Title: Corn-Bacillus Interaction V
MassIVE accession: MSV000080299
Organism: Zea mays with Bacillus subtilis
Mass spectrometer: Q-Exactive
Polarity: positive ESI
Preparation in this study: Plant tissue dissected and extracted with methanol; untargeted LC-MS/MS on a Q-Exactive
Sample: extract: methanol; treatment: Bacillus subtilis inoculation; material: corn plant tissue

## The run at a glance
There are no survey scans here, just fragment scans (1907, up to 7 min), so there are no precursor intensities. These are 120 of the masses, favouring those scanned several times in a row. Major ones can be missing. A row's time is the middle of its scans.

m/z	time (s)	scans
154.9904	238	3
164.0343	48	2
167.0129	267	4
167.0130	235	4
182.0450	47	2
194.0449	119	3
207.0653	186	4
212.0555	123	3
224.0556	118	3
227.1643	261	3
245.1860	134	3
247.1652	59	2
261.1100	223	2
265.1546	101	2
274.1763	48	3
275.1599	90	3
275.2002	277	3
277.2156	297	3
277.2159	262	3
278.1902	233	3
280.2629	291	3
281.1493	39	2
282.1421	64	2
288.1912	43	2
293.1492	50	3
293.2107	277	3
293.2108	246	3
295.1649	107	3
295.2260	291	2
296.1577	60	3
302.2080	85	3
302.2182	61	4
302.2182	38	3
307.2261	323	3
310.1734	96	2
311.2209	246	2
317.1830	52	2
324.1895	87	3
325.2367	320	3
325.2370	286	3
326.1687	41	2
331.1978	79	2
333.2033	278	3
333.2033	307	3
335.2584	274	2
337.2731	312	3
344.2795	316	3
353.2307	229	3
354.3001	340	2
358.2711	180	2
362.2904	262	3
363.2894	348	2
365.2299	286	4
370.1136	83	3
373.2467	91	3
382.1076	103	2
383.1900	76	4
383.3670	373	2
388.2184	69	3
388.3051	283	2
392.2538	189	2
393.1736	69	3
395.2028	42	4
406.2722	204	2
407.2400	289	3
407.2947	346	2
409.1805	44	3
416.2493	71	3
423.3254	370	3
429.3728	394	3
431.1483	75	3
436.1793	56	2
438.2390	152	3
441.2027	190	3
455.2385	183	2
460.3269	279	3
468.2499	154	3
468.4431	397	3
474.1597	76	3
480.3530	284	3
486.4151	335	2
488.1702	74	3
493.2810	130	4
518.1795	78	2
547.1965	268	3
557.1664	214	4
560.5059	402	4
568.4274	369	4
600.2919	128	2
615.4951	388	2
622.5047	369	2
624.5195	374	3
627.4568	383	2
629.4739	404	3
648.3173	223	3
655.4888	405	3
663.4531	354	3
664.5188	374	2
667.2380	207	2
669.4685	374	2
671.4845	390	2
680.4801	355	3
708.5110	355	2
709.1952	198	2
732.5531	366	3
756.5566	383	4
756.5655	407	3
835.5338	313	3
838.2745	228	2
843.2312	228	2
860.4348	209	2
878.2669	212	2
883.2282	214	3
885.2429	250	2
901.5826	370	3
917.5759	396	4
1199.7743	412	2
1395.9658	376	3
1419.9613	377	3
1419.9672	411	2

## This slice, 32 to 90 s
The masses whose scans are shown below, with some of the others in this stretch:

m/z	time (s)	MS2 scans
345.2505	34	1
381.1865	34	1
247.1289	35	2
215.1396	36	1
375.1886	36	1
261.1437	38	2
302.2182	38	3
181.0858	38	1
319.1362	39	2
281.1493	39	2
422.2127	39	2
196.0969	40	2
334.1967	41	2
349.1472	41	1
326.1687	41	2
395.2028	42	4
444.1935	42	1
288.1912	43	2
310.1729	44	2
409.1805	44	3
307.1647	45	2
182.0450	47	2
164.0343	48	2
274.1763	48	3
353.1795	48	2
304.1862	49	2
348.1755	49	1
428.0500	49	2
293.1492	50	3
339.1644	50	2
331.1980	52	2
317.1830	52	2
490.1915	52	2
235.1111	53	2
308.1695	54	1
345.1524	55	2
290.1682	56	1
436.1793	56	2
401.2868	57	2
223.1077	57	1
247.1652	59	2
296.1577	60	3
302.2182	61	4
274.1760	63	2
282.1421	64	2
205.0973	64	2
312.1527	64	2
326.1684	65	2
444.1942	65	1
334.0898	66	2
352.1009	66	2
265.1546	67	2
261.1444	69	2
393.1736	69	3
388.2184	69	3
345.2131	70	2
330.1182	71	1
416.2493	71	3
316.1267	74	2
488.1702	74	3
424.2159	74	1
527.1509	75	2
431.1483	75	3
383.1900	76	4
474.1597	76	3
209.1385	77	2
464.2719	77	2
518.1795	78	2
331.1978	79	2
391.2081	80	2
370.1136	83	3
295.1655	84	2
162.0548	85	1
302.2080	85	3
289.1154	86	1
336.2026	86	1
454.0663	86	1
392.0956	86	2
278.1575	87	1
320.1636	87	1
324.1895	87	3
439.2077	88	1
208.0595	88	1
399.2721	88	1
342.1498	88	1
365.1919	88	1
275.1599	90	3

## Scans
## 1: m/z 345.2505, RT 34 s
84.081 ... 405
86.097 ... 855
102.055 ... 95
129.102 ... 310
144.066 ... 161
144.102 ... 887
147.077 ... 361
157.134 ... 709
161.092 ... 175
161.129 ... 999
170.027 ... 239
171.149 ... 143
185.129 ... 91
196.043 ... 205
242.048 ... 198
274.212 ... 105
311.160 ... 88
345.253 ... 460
Ion C16H33N4O4+, likely [M+H]+ of C16H32N4O4; structure open. (p = 0.97). Class: Polypeptides.
Annotated peaks: 345.253 precursor; 274.212 C13H28N3O3+ loss of C3H5NO; 185.129 C9H17N2O2+; 171.149 C9H19N2O+; 161.129 C7H17N2O2+; 161.092 C6H13N2O3+; 157.134 C8H17N2O+; 147.077 C5H11N2O3+; 144.102 C7H14NO2+; 144.066 C6H10NO3+; 129.102 C6H13N2O+; 102.055 C4H8NO2+; 86.097 C5H12N+; 84.081 C5H10N+

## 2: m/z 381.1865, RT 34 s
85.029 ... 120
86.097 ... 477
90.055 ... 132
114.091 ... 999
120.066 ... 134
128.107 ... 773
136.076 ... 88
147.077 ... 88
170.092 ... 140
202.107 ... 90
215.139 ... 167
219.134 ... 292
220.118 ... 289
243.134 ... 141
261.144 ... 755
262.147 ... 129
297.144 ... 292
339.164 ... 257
Ion C15H29N2O9+, likely [M+H]+ of C15H28N2O9; structure open. (p = 0.91).
Annotated peaks: 339.164 C14H27O9+ loss of CH2N2; 297.144 C14H21N2O5+; 261.144 C11H21N2O5+; 243.134 C11H19N2O4+; 220.118 C9H18NO5+; 219.134 C9H19N2O4+; 215.139 C10H19N2O3+; 202.107 C9H16NO4+; 147.077 C5H11N2O3+; 136.076 C8H10NO+; 128.107 C7H14NO+; 120.066 C4H10NO3+; 114.091 C6H12NO+; 90.055 C3H8NO2+; 86.097 C5H12N+; 85.029 C4H5O2+

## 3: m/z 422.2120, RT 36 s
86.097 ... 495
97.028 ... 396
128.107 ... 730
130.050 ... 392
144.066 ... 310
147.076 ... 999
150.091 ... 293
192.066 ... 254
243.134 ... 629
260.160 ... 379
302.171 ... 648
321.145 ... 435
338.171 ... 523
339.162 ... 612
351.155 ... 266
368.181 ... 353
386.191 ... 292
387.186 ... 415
Ion C17H32N3O9+, likely [M+H]+ of C17H31N3O9; structure open. (p = 0.92).
Annotated peaks: 386.191 C17H28N3O7+ loss of 2 H2O; 368.181 C17H26N3O6+ loss of 3 H2O; 351.155 C17H23N2O6+; 338.171 C16H24N3O5+; 321.145 C16H21N2O5+; 302.171 C13H24N3O5+; 260.160 C11H22N3O4+; 243.134 C11H19N2O4+; 192.066 C10H10NO3+; 150.091 C9H12NO+; 147.076 C5H11N2O3+; 144.066 C6H10NO3+; 130.050 C5H8NO3+; 128.107 C7H14NO+; 97.028 C5H5O2+; 86.097 C5H12N+

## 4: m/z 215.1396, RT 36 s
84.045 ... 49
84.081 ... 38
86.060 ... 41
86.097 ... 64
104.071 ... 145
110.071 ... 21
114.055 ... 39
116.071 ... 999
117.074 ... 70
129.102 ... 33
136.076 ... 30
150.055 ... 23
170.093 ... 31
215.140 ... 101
Ion C10H19N2O3+, likely [M+H]+ of C10H18N2O3; structure open. (p = 0.91).
Annotated peaks: 215.140 precursor; 116.071 C5H10NO2+ loss of C5H9NO; 104.071 C4H10NO2+; 86.097 C5H12N+; 86.060 C4H8NO+; 84.045 C4H6NO+

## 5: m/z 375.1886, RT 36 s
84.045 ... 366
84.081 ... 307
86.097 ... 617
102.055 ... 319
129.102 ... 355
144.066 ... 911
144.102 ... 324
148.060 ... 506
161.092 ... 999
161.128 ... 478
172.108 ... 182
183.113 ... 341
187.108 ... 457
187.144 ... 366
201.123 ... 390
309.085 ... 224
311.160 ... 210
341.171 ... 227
Ion C15H27N4O7+, likely [M+H]+ of C15H26N4O7; structure open. (p = 0.93).
Annotated peaks: 201.123 C9H17N2O3+; 187.144 C9H19N2O2+; 187.108 C8H15N2O3+; 183.113 C9H15N2O2+; 172.108 C7H14N3O2+; 161.128 C7H17N2O2+; 161.092 C6H13N2O3+; 148.060 C5H10NO4+; 144.102 C7H14NO2+; 144.066 C6H10NO3+; 129.102 C6H13N2O+; 102.055 C4H8NO2+; 86.097 C5H12N+; 84.081 C5H10N+; 84.045 C4H6NO+

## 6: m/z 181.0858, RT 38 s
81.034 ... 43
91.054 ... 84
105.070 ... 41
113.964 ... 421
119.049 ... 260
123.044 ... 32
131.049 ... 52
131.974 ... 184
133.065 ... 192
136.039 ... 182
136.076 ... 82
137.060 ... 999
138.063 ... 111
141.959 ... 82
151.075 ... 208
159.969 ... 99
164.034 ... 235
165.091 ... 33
The ion is C10H13O3+. (p = 0.99).
Annotated peaks: 151.075 C9H11O2+ loss of CH2O; 137.060 C8H9O2+ loss of C2H4O; 133.065 C9H9O+ loss of CH4O2; 131.049 C9H7O+; 119.049 C8H7O+ loss of C2H6O2; 105.070 C8H9+ loss of C2H4O3; 91.054 C7H7+ loss of C3H6O3; 81.034 C5H5O+
Structure candidates, most likely first: Coniferyl alcohol, COc1cc(C=CCO)ccc1O as [M+H]+, p=0.45; 1-(4-hydroxy-3-methoxyphenyl)propane-1,3-diol, COc1cc(C(O)CCO)ccc1O as [M+H-H2O]+, p=0.03; 2-methoxy-4-[(oxiran-2-yl)methyl]phenol, COc1cc(CC2CO2)ccc1O as [M+H]+, p=0.03; not listed, p=0.49

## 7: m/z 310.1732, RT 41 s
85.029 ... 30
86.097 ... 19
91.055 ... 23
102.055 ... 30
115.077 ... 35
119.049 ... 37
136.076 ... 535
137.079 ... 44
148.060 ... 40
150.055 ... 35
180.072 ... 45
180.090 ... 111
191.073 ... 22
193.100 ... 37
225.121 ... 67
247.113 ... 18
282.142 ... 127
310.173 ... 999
Ion C13H25N3NaO4+, likely [M+Na]+ of C13H25N3O4; structure open. Another ion of the same compound would help confirm this. (p = 0.92).
Annotated peaks: 310.173 precursor; 282.142 C11H21N3NaO4+ loss of C2H4; 225.121 C9H18N2NaO3+ loss of C4H7NO; 150.055 C8H8NO2+; 148.060 C5H10NO4+; 136.076 C8H10NO+; 119.049 C8H7O+; 102.055 C4H8NO2+; 91.055 C7H7+; 85.029 C4H5O2+

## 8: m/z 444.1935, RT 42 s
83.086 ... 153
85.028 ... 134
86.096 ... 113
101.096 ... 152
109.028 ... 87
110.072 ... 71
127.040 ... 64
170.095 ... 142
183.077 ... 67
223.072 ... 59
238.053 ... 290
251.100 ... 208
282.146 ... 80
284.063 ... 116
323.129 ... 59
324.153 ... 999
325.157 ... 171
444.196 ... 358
Elutes with scan 3, and together they fit one molecule, C17H31N3O9, as [M+H]+ there and [M+Na]+ here. From this scan alone: Low-mass fragments fit 101.096 C6H13O+, 86.096 C5H12N+, 85.028 C4H5O2+, 83.086 C6H11+. Formula: undetermined. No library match.

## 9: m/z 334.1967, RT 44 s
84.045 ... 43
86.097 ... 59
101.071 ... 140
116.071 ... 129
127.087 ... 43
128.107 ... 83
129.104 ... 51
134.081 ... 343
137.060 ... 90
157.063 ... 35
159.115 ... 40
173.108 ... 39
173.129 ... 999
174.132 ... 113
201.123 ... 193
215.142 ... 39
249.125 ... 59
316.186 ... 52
Ion C14H28N3O6+, likely [M+H]+ of C14H27N3O6; structure open. (p = 0.98).
Annotated peaks: 316.186 C14H26N3O5+ loss of H2O; 249.125 C13H17N2O3+; 201.123 C9H17N2O3+; 173.129 C8H17N2O2+; 137.060 C8H9O2+; 134.081 C5H12NO3+; 128.107 C7H14NO+; 127.087 C6H11N2O+; 116.071 C5H10NO2+; 101.071 C4H9N2O+; 86.097 C5H12N+; 84.045 C4H6NO+

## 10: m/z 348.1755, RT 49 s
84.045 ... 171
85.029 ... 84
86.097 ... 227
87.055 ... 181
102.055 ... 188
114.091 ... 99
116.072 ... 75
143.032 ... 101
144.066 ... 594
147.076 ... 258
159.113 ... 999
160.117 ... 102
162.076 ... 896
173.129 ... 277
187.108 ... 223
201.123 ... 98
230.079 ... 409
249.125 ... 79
Ion C14H26N3O7+, likely [M+H]+ of C14H25N3O7; structure open. (p = 0.98).
Annotated peaks: 230.079 C10H14O6+•; 201.123 C9H17N2O3+; 187.108 C8H15N2O3+; 173.129 C8H17N2O2+; 162.076 C6H12NO4+; 159.113 C7H15N2O2+; 147.076 C5H11N2O3+; 144.066 C6H10NO3+; 143.032 C4H5N3O3+•; 114.091 C6H12NO+; 102.055 C4H8NO2+; 87.055 C3H7N2O+; 86.097 C5H12N+; 85.029 C4H5O2+; 84.045 C4H6NO+

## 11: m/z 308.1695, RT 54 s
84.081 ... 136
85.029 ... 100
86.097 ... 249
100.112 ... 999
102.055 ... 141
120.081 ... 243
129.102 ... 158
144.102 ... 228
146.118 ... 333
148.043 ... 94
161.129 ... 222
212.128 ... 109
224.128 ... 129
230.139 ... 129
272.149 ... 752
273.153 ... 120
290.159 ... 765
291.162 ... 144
Tentative composition C13H26NO7+. (p = 0.56).
Annotated peaks: 290.159 C13H24NO6+ loss of H2O; 272.149 C13H22NO5+ loss of 2 H2O; 230.139 C11H20NO4+ loss of C2H6O3; 224.128 C12H18NO3+; 212.128 C11H18NO3+; 146.118 C7H16NO2+; 144.102 C7H14NO2+; 120.081 C8H10N+; 102.055 C4H8NO2+; 100.112 C6H14N+; 86.097 C5H12N+; 85.029 C4H5O2+; 84.081 C5H10N+

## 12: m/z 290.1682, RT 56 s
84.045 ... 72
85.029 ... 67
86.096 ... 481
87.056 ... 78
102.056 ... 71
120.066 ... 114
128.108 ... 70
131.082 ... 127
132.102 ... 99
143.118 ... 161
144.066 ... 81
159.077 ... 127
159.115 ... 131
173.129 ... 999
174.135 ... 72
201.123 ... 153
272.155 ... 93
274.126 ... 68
Low-mass fragments fit 132.102 C6H14NO2+, 120.066 C4H10NO3+, 87.056 C3H7N2O+, 86.096 C5H12N+, 85.029 C4H5O2+, 84.045 C4H6NO+. Formula: undetermined. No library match.

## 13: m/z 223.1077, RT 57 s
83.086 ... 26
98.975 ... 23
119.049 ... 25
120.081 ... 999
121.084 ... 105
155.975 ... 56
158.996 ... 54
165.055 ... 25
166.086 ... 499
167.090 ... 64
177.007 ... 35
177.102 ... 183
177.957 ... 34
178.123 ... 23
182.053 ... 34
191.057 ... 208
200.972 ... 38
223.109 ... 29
Tentative: Glycyl-L-phenylalanine (C11H14N2O3, [M+H]+), NCC(=O)NC(Cc1ccccc1)C(=O)O, or a close isomer.
Annotated peaks: 223.109 precursor; 177.102 C10H13N2O+ loss of CH2O2; 166.086 C9H12NO2+ loss of C2H3NO; 165.055 C9H9O3+ loss of C2H6N2; 120.081 C8H10N+; 119.049 C8H7O+

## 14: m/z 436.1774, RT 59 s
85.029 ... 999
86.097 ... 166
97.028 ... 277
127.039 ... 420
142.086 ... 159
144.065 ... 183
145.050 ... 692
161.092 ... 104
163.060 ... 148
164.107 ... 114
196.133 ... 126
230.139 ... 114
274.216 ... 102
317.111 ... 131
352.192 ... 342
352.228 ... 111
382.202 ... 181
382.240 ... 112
Ion C18H30NO11+, likely [M+NH4]+ of C18H26O11; structure open. (p = 0.95).
Annotated peaks: 317.111 C13H19NO8+•; 230.139 C11H20NO4+; 196.133 C11H18NO2+; 164.107 C10H14NO+; 163.060 C6H11O5+; 145.050 C6H9O4+; 127.039 C6H7O3+; 97.028 C5H5O2+; 85.029 C4H5O2+
Structure candidates for C18H26O11 [M+NH4]+, most likely first: OCC1OC(OC2C(Oc3ccccc3)OC(CO)C(O)C2O)C(O)C(O)C1O, p=0.22; OCC1OC(OC2C(CO)OC(Oc3ccccc3)C(O)C2O)C(O)C(O)C1O, p=0.17; not listed, p=0.61

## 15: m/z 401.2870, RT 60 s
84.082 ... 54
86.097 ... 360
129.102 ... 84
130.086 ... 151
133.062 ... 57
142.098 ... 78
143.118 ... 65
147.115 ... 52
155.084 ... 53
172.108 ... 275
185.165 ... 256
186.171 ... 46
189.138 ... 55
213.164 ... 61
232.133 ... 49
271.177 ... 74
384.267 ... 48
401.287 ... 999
Ion C18H37N6O4+, likely [M+H]+ of C18H36N6O4; structure open. (p = 0.95).
Annotated peaks: 401.287 precursor; 271.177 C12H23N4O3+; 189.138 C12H17N2+; 185.165 C10H21N2O+; 172.108 C7H14N3O2+; 143.118 C7H15N2O+; 142.098 C6H12N3O+; 133.062 C7H7N3+•; 130.086 C6H12NO2+; 129.102 C6H13N2O+; 86.097 C5H12N+; 84.082 C5H10N+

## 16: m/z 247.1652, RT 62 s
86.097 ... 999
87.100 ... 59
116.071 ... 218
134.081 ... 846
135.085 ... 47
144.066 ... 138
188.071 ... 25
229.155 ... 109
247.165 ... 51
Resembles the [M+H]+ spectrum of Isoleucylglutamate (CCC(C)C(N)C(=O)NC(CCC(=O)O)C(=O)O, m/z 261.1445); the precursor differs by +H2 -O. Formula C11H22N2O4, [M+H]+. The scaffold is a hypothesis.
Annotated peaks: 247.165 precursor; 134.081 C5H12NO3+; 116.071 C5H10NO2+; 86.097 C5H12N+

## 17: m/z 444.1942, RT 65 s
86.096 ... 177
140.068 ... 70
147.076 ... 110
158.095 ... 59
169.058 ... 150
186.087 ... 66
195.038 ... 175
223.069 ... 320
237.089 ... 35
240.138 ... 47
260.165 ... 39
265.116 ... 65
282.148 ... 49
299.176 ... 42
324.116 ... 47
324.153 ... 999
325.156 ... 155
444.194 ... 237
Ion C17H31N3NaO9+, likely [M+Na]+ of C17H31N3O9; structure open. Another ion of the same compound would help confirm this. (p = 0.71).
Annotated peaks: 444.194 precursor; 324.153 C13H23N3NaO5+; 324.116 C12H19N3NaO6+; 265.116 C11H18N2NaO4+; 240.138 C16H18NO+; 223.069 C8H12N2NaO4+; 195.038 C6H8N2NaO4+; 186.087 C7H12N3O3+; 169.058 C5H10N2NaO3+; 158.095 C9H13NNa+; 147.076 C5H11N2O3+; 140.068 C5H11NNaO2+; 86.096 C5H12N+

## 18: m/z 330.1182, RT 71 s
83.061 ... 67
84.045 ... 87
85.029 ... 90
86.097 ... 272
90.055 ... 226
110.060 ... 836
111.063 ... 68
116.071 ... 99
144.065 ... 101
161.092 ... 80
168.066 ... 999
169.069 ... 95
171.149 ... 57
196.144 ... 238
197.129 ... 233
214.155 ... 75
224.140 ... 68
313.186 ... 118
Mass differences fit C6H10O5 to 168.066. Low-mass fragments fit 161.092 C6H13N2O3+, 144.065 C6H10NO3+, 116.071 C5H10NO2+, 90.055 C3H8NO2+, 86.097 C5H12N+, 85.029 C4H5O2+, 84.045 C4H6NO+, 83.061 C4H7N2+. Formula: undetermined. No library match.

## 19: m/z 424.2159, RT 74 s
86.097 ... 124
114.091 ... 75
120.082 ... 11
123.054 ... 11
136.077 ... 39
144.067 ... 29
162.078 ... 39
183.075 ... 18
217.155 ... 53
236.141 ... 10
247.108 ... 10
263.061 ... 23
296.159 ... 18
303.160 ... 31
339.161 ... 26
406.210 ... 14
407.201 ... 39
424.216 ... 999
Tentative composition C17H31N5NaO6+. Another ion of the same compound would help confirm this. (p = 0.74).
Annotated peaks: 424.216 precursor; 303.160 C16H21N3O3+•; 217.155 C10H21N2O3+; 162.078 C7H8N5+; 120.082 C8H10N+; 114.091 C6H12NO+; 86.097 C5H12N+

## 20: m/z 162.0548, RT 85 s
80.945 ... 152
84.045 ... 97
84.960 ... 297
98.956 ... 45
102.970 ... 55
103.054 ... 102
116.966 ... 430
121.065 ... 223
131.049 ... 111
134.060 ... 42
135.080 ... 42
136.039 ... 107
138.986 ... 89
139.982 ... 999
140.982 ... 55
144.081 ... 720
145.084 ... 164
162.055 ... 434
Tentative composition C9H8NO2+. Possibly formed in the source. Some main peaks are unassigned, so the spectrum may be mixed.

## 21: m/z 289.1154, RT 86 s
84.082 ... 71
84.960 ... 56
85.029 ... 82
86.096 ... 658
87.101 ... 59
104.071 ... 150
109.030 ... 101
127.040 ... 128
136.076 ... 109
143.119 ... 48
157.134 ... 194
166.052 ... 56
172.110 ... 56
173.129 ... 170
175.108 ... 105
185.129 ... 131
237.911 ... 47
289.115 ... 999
Low-mass fragments fit 104.071 C4H10NO2+, 86.096 C5H12N+, 85.029 C4H5O2+, 84.082 C5H10N+. Formula: undetermined. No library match.

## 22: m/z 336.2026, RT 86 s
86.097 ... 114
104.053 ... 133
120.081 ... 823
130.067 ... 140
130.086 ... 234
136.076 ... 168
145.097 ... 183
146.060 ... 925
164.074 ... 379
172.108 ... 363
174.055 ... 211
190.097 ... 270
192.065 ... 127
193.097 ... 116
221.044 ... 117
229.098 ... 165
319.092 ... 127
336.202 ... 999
Low-mass fragments fit 145.097 C6H13N2O2+, 120.081 C8H10N+, 86.097 C5H12N+. Formula: undetermined. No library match.

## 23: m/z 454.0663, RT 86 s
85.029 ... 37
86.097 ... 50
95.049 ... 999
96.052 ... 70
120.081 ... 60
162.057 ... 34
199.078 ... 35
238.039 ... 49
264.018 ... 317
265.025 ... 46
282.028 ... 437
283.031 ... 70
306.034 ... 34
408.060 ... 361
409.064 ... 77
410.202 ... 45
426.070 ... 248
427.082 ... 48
Mass differences fit CO to 426.070, CH2O2 to 408.060. Low-mass fragments fit 120.081 C8H10N+. Formula: undetermined. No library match.

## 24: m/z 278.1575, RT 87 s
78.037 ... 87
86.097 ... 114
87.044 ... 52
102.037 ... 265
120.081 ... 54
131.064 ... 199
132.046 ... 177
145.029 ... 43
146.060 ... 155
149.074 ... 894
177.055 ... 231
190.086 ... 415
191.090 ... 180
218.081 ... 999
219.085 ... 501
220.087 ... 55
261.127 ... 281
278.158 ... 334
Mass differences fit C3H9N to 219.085. Low-mass fragments fit 120.081 C8H10N+, 86.097 C5H12N+. Formula: undetermined. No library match.

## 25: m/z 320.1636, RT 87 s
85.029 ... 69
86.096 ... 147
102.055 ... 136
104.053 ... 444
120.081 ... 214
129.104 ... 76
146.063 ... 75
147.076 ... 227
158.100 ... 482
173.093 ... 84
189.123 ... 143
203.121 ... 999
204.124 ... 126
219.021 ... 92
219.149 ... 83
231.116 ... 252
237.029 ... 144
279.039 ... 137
Tentatively Met-Val-Ala, CSCCC(N)C(=O)NC(C(=O)NC(C)C(=O)O)C(C)C or a related isomer (C13H25N3O4S, [M+H]+). (p = 0.50).
Annotated peaks: 231.116 C10H19N2O2S+ loss of C3H7NO2; 219.149 C13H19N2O+; 203.121 C9H19N2OS+; 189.123 C8H17N2O3+; 173.093 C7H13N2O3+; 158.100 C8H16NS+; 147.076 C5H11N2O3+; 146.063 C6H12NOS+; 120.081 C8H10N+; 104.053 C4H10NS+; 102.055 C4H8NO2+; 86.096 C5H12N+; 85.029 C4H5O2+
Structure candidates for C13H25N3O4S [M+H]+, most likely first: Met-Val-Ala, CSCCC(N)C(=O)NC(C(=O)NC(C)C(=O)O)C(C)C, p=0.40; not listed, p=0.60

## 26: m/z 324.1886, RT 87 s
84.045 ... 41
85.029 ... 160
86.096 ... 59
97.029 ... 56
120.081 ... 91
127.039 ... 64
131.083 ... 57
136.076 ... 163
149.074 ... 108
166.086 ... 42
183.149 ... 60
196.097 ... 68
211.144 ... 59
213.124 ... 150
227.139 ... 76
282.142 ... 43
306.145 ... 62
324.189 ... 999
Mass differences fit C3H6 to 282.142. Low-mass fragments fit 120.081 C8H10N+, 86.096 C5H12N+, 85.029 C4H5O2+, 84.045 C4H6NO+. Formula: undetermined. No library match.

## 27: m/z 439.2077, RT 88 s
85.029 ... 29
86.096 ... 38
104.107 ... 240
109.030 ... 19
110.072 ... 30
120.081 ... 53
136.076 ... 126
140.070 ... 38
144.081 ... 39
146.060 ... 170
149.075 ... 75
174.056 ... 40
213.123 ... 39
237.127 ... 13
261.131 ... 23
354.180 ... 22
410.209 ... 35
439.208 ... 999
Low-mass fragments fit 144.081 C10H10N+, 120.081 C8H10N+, 104.107 C5H14NO+, 86.096 C5H12N+, 85.029 C4H5O2+. Formula: undetermined. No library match.

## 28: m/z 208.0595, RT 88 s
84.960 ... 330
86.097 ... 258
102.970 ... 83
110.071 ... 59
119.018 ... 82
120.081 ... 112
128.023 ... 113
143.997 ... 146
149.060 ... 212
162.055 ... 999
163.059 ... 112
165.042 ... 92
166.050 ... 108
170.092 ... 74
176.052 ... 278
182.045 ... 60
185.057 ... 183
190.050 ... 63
Ion C10H10NO4+, likely [M+H]+ of C10H9NO4; structure open. A better scan would help confirm this. (p = 0.82).
Annotated peaks: 190.050 C10H8NO3+ loss of H2O; 182.045 C8H8NO4+ loss of C2H2; 166.050 C8H8NO3+ loss of C2H2O; 162.055 C9H8NO2+ loss of CH2O2; 149.060 C9H9O2+ loss of CHNO2; 120.081 C8H10N+ loss of C2O4

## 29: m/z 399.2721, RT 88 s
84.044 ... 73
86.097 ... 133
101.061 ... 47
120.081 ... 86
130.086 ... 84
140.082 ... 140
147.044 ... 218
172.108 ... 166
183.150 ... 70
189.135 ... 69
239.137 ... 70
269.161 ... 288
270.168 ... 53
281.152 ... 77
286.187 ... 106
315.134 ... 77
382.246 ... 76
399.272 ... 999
Mass differences fit NH3 to 382.246. Low-mass fragments fit 120.081 C8H10N+, 86.097 C5H12N+, 84.044 C4H6NO+. Formula: undetermined. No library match.

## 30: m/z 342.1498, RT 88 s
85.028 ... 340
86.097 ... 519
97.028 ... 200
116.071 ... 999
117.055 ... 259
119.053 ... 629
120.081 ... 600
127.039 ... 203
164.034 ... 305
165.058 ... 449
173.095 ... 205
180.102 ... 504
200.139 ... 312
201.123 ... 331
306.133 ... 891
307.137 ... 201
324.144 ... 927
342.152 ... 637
Low-mass fragments fit 120.081 C8H10N+, 117.055 C5H9O3+, 116.071 C5H10NO2+, 86.097 C5H12N+, 85.028 C4H5O2+. Formula: undetermined. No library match.

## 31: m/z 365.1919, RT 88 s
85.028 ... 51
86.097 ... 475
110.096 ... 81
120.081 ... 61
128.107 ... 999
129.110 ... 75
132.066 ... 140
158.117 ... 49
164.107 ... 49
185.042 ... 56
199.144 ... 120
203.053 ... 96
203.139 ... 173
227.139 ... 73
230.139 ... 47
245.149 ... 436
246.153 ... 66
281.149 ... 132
Ion C15H29N2O8+, likely [M+H]+ of C15H28N2O8; structure open. (p = 0.88).
Annotated peaks: 281.149 C14H21N2O4+; 245.149 C11H21N2O4+; 230.139 C11H20NO4+; 227.139 C11H19N2O3+; 203.139 C9H19N2O3+; 199.144 C10H19N2O2+; 164.107 C10H14NO+; 158.117 C8H16NO2+; 132.066 C5H10NO3+; 128.107 C7H14NO+; 120.081 C8H10N+; 110.096 C7H12N+; 86.097 C5H12N+; 85.028 C4H5O2+

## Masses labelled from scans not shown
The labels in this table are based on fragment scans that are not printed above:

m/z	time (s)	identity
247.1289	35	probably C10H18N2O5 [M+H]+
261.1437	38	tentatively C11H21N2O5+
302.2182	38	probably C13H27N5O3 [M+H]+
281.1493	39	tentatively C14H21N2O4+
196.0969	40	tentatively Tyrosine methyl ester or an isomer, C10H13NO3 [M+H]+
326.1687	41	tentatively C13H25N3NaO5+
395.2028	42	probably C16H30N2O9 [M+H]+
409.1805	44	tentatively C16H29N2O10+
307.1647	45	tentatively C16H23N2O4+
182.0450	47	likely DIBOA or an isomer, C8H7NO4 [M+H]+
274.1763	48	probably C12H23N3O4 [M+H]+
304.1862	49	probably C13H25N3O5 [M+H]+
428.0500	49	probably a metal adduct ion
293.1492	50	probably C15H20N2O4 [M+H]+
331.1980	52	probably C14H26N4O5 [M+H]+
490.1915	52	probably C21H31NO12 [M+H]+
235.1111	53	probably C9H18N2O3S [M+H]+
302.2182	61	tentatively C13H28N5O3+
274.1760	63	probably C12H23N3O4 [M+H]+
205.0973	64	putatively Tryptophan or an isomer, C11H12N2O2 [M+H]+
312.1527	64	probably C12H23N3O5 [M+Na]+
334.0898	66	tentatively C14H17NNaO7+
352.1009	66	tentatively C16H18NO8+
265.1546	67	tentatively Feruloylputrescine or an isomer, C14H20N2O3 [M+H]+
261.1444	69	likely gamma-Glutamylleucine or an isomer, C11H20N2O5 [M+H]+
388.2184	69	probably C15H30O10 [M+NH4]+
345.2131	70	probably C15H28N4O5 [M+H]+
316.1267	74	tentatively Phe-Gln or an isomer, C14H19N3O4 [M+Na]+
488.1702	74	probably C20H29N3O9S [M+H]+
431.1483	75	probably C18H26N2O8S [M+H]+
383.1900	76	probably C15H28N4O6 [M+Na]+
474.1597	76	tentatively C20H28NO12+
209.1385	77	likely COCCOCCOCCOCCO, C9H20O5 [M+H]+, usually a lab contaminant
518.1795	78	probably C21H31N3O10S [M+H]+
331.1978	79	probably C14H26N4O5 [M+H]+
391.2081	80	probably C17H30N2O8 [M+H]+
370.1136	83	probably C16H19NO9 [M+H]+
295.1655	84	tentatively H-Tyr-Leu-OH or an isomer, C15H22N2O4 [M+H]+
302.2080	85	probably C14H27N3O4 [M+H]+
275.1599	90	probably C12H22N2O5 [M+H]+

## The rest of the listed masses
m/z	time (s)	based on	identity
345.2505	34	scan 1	probably C16H32N4O4 [M+H]+
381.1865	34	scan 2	probably C15H28N2O9 [M+H]+
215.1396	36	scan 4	probably C10H18N2O3 [M+H]+
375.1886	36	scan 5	probably C15H26N4O7 [M+H]+
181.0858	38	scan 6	C10H13O3+
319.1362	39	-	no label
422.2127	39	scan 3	probably C17H31N3O9 [M+H]+
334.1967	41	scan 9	probably C14H27N3O6 [M+H]+
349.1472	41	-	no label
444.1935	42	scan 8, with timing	probably [M+Na]+ of the molecule that gives 422.2127 (C17H31N3O9)
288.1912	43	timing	probably [M+H]+ of the molecule that gives 310.1729 (C13H25N3O4)
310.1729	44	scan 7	probably C13H25N3O4 [M+Na]+
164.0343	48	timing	probably [M+H-H2O]+ of the molecule that gives 182.0450 (likely DIBOA or an isomer)
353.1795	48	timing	probably [M+Na]+ of the molecule that gives 331.1980 (C14H26N4O5)
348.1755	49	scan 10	probably C14H25N3O7 [M+H]+
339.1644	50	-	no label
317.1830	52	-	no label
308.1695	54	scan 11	tentatively C13H26NO7+
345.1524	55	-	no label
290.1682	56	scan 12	no label
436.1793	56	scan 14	probably C18H26O11 [M+NH4]+
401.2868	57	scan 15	probably C18H36N6O4 [M+H]+
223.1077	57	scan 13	tentatively Glycyl-L-phenylalanine or an isomer, C11H14N2O3 [M+H]+
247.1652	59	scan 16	probably C11H22N2O4 [M+H]+
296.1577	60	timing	probably [M+Na]+ of the molecule that gives 274.1760 (C12H23N3O4)
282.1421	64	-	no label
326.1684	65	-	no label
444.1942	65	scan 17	probably C17H31N3O9 [M+Na]+
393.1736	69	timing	probably [M+Na]+ of the molecule that gives 388.2184 (C15H30O10)
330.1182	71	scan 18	no label
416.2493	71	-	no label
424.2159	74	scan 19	tentatively C17H31N5NaO6+
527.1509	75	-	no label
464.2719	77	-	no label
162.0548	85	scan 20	tentatively C9H8NO2+ (the spectrum may be mixed)
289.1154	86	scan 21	no label
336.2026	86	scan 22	no label
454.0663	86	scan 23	no label
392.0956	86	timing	probably [M+Na]+ of the molecule that gives 370.1136 (C16H19NO9)
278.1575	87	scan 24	no label
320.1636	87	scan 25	tentatively Met-Val-Ala or an isomer, C13H25N3O4S [M+H]+
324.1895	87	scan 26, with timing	probably [M+Na]+ of the molecule that gives 302.2080 (C14H27N3O4)
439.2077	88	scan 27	no label
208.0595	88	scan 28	probably C10H9NO4 [M+H]+
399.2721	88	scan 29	no label
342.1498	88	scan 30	no label
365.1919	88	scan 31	probably C15H28N2O8 [M+H]+

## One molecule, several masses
- At 39 s, 2 masses probably come from one molecule, C17H31N3O9: 422.2127 [M+H]+ and 444.1935 [M+Na]+.
- At 44 s, 2 masses probably come from one molecule, C13H25N3O4: 310.1729 [M+Na]+ and 288.1912 [M+H]+.
- At 47 s, 2 masses probably come from one molecule, likely DIBOA or an isomer (C8H7NO4): 182.0450 [M+H]+ and 164.0343 [M+H-H2O]+.
- At 52 s, 2 masses probably come from one molecule, C14H26N4O5: 331.1980 [M+H]+ and 353.1795 [M+Na]+.
- At 63 s, 2 masses probably come from one molecule, C12H23N3O4: 274.1760 [M+H]+ and 296.1577 [M+Na]+.
- At 69 s, 2 masses probably come from one molecule, C15H30O10: 388.2184 [M+NH4]+ and 393.1736 [M+Na]+.
- At 83 s, 2 masses probably come from one molecule, C16H19NO9: 370.1136 [M+H]+ and 392.0956 [M+Na]+.
- At 85 s, 2 masses probably come from one molecule, C14H27N3O4: 302.2080 [M+H]+ and 324.1895 [M+Na]+.